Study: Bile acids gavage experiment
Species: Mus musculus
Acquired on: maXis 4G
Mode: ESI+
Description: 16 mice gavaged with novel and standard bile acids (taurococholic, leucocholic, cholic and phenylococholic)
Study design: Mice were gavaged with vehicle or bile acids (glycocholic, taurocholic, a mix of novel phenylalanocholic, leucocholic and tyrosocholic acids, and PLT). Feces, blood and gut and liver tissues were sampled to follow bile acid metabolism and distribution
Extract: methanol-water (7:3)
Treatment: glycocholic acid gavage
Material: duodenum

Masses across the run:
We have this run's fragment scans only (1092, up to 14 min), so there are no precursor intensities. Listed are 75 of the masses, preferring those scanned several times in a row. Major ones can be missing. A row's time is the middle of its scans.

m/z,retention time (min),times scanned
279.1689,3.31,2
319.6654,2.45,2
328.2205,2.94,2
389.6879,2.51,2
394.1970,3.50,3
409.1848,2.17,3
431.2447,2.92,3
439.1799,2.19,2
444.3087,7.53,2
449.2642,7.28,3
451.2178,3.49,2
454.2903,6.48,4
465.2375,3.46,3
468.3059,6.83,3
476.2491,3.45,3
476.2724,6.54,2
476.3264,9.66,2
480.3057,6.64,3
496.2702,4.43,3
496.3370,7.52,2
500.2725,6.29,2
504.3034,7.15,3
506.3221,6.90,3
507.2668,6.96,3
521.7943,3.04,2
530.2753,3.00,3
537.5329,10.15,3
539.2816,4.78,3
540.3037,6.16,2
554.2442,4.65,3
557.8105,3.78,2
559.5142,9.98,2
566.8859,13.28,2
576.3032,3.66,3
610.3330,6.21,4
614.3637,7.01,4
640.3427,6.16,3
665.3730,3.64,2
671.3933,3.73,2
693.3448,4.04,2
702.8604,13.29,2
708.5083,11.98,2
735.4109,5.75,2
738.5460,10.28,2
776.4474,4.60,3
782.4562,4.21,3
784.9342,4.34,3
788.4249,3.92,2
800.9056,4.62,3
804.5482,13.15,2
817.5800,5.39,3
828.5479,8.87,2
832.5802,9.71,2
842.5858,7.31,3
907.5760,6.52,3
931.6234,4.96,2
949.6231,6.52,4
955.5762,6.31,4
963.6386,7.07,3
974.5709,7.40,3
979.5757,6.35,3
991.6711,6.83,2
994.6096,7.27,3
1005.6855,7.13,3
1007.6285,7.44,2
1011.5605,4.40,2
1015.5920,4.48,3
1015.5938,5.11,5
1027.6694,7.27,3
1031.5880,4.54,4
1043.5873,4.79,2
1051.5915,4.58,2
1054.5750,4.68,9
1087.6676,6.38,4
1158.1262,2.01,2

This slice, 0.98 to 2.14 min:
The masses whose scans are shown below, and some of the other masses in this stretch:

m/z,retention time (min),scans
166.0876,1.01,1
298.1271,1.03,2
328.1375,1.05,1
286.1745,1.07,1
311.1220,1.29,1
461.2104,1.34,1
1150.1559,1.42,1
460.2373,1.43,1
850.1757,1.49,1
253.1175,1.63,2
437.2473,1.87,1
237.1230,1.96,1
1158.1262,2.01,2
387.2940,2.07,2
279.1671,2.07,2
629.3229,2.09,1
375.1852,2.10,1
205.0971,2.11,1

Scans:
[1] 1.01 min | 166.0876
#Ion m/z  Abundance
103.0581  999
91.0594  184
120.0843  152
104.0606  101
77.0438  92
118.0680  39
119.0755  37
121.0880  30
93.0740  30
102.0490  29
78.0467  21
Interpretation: Tentative composition C9H12NO2+. Much of the strong signal is not assigned to this ion.

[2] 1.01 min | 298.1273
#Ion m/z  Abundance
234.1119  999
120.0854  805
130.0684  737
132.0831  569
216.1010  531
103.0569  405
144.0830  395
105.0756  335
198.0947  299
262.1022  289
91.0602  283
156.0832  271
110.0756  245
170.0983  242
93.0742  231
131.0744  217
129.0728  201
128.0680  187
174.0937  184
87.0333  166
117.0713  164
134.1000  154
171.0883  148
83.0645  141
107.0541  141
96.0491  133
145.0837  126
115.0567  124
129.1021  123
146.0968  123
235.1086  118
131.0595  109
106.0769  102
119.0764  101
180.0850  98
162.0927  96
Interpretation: Composition C14H20NO6+; not identified further. A better scan would help confirm this. Much of the strong signal is not assigned to this ion.

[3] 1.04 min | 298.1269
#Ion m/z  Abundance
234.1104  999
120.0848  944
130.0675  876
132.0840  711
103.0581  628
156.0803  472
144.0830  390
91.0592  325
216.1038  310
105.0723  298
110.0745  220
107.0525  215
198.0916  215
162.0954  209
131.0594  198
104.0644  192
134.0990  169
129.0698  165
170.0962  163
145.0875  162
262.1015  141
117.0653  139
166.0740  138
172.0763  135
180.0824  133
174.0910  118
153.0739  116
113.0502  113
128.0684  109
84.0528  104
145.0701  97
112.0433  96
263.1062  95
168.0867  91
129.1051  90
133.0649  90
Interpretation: Composition C14H20NO6+; not identified further. A better scan would help confirm this. Much of the strong signal is not assigned to this ion.

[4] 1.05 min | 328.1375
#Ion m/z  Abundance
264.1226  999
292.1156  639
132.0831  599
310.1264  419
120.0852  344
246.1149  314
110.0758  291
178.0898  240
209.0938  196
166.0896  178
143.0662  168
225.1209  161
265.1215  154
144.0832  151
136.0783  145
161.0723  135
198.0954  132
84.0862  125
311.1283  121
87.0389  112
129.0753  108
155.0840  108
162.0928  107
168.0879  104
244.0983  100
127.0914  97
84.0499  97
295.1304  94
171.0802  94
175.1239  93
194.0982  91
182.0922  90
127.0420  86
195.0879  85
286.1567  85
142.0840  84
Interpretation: C15H22NO7+; most likely C15H21NO7 as [M+H]+. No structure assigned.

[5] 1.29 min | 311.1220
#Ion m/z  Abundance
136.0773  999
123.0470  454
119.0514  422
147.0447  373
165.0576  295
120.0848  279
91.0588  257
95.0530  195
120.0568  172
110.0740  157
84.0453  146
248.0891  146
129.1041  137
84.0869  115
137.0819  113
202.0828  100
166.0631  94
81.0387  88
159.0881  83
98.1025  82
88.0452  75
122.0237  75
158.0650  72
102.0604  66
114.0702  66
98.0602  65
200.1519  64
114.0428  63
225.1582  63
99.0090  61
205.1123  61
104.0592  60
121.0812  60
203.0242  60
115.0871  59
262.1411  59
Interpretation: Composition C14H19N2O6+; not identified further. A better scan would help confirm this. Much of the strong signal is not assigned to this ion.

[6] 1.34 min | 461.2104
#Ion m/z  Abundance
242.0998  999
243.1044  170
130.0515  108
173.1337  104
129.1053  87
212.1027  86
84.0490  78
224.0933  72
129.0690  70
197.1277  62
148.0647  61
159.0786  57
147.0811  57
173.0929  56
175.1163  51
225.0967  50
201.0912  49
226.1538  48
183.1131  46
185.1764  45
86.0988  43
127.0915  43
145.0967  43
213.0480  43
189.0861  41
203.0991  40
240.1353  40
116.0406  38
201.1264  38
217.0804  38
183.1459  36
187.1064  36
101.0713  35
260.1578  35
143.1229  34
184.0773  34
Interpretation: Tentative composition C18H34N2NaO10+. A better scan would help confirm this. Estimated probability 0.63.
Fragment ions:
  m/z 129.0690 C10H9+
  m/z 145.0967 C6H13N2O2+
  m/z 147.0811 C10H11O+
  m/z 159.0786 C9H12NaO+
  m/z 183.1131 C9H15N2O2+
  m/z 189.0861 C7H13N2O4+
  m/z 197.1277 C10H17N2O2+
  m/z 201.0912 C13H13O2+
  m/z 213.0480 C6H10N2NaO5+
  m/z 225.0967 C8H17O7+
  m/z 242.0998 C9H17NNaO5+

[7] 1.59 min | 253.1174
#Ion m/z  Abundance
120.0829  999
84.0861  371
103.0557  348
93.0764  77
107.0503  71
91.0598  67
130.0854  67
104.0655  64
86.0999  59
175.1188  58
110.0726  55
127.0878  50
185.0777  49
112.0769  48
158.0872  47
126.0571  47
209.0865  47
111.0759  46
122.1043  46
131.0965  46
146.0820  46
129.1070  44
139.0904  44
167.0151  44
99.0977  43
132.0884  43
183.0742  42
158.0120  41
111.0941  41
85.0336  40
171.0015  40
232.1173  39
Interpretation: Tentative composition C12H17N2O4+. A better scan would help confirm this. Much of the strong signal is not assigned to this ion.

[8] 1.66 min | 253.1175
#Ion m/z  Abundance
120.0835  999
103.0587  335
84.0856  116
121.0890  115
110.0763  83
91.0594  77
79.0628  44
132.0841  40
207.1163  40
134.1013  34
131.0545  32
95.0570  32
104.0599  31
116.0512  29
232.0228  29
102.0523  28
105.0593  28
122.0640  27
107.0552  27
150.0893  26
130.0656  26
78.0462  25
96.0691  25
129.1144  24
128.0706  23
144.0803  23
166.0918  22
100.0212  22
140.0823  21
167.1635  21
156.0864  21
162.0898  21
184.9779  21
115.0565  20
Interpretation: Composition C12H17N2O4+; not identified further. Much of the strong signal is not assigned to this ion.

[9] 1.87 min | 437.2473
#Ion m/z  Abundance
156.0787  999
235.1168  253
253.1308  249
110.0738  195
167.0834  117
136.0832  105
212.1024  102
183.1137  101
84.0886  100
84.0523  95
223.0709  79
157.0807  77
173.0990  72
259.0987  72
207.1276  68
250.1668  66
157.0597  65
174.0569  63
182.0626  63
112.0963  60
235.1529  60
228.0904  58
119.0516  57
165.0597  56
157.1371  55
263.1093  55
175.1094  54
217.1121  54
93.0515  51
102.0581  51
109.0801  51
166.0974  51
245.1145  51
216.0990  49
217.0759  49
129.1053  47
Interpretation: Tentative composition C20H33N6O5+. A better scan would help confirm this. Estimated probability 0.72.
Fragment ions:
  m/z 166.0974 C8H12N3O+
  m/z 183.1137 C9H15N2O2+
  m/z 212.1024 C9H14N3O3+
  m/z 217.0759 C15H9N2+
  m/z 223.0709 C10H11N2O4+
  m/z 245.1145 C11H13N6O+
  m/z 250.1668 C12H20N5O+
  m/z 253.1308 C13H19NO4+•
  m/z 263.1093 C7H15N6O5+

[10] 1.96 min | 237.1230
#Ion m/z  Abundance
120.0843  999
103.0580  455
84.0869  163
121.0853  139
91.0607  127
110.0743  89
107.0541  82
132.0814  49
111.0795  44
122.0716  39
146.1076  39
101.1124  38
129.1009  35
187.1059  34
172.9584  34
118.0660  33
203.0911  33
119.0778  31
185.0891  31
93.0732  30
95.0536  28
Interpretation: C12H17N2O3+; most likely C12H16N2O3 as [M+H]+. No structure assigned. Much of the strong signal is not assigned to this ion.

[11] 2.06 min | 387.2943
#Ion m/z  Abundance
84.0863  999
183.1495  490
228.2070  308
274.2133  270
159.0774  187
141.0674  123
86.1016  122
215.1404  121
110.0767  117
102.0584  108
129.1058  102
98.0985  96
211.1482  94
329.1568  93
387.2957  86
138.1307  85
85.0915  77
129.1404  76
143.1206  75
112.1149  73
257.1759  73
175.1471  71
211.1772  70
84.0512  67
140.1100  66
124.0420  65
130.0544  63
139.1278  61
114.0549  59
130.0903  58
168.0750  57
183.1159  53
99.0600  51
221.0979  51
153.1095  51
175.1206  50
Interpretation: Composition C19H39N4O4+; not identified further. A better scan would help confirm this. Much of the strong signal is not assigned to this ion.

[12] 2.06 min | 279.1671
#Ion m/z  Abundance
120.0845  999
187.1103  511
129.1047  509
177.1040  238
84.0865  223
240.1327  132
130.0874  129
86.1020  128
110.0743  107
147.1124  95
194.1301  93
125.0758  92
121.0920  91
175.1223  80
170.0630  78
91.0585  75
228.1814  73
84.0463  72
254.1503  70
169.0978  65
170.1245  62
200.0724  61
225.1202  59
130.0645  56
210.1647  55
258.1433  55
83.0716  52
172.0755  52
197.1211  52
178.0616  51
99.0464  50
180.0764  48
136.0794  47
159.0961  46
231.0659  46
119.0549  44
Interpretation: Small ions: 147.1124 C6H15N2O2+.

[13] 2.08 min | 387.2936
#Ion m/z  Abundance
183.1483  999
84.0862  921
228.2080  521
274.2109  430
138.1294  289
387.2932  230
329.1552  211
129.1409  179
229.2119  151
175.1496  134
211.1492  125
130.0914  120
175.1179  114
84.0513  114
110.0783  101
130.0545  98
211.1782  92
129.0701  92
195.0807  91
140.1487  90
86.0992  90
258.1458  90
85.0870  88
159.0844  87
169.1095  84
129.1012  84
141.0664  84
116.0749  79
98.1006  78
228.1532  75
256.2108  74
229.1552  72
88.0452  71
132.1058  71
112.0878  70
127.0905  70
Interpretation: Small ions: 129.0701 C10H9+.

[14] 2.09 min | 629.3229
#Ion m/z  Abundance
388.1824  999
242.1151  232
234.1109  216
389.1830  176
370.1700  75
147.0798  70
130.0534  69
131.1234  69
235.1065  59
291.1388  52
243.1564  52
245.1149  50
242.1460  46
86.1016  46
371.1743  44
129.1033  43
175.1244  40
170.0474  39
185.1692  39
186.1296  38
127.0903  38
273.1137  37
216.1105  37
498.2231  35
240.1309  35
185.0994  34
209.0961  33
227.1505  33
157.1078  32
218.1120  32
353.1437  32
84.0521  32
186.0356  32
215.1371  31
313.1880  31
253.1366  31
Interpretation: C26H45N8O10+; most likely C26H44N8O10 as [M+H]+. No structure assigned. A better scan would help confirm this. Estimated probability 0.72.
Fragment ions:
  m/z 147.0798 C10H11O+
  m/z 242.1151 C11H12N7+
  m/z 242.1460 C6H20N5O5+
  m/z 243.1564 C9H19N6O2+
  m/z 245.1149 C11H13N6O+
  m/z 291.1388 C20H19O2+
  m/z 370.1700 C14H28NO10+
  m/z 388.1824 C15H26N5O7+

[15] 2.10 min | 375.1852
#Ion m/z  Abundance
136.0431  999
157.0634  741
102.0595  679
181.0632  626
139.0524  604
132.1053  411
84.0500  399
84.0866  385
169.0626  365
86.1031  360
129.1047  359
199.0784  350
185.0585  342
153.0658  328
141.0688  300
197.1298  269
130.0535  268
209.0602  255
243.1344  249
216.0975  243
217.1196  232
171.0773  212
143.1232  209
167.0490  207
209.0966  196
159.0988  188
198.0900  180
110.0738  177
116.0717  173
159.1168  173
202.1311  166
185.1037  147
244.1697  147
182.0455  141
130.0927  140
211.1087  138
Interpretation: Composition C15H27N4O7+; not identified further. A better scan would help confirm this.

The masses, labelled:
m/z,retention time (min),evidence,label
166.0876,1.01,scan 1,tentatively C9H12NO2+ (the spectrum may be mixed)
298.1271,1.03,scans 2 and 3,probably C14H20NO6+ (the spectrum may be mixed)
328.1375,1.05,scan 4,probably C15H21NO7 [M+H]+
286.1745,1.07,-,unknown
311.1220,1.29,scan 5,probably C14H19N2O6+ (the spectrum may be mixed)
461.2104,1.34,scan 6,tentatively C18H34N2NaO10+
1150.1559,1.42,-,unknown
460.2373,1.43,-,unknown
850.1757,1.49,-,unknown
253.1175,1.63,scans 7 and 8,tentatively C12H17N2O4+ (the spectrum may be mixed)
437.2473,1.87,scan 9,tentatively C20H33N6O5+
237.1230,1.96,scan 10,probably C12H16N2O3 [M+H]+ (the spectrum may be mixed)
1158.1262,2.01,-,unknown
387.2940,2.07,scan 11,probably C19H39N4O4+ (the spectrum may be mixed)
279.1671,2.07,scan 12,unknown
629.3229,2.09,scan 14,probably C26H44N8O10 [M+H]+
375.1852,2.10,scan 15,probably C15H27N4O7+
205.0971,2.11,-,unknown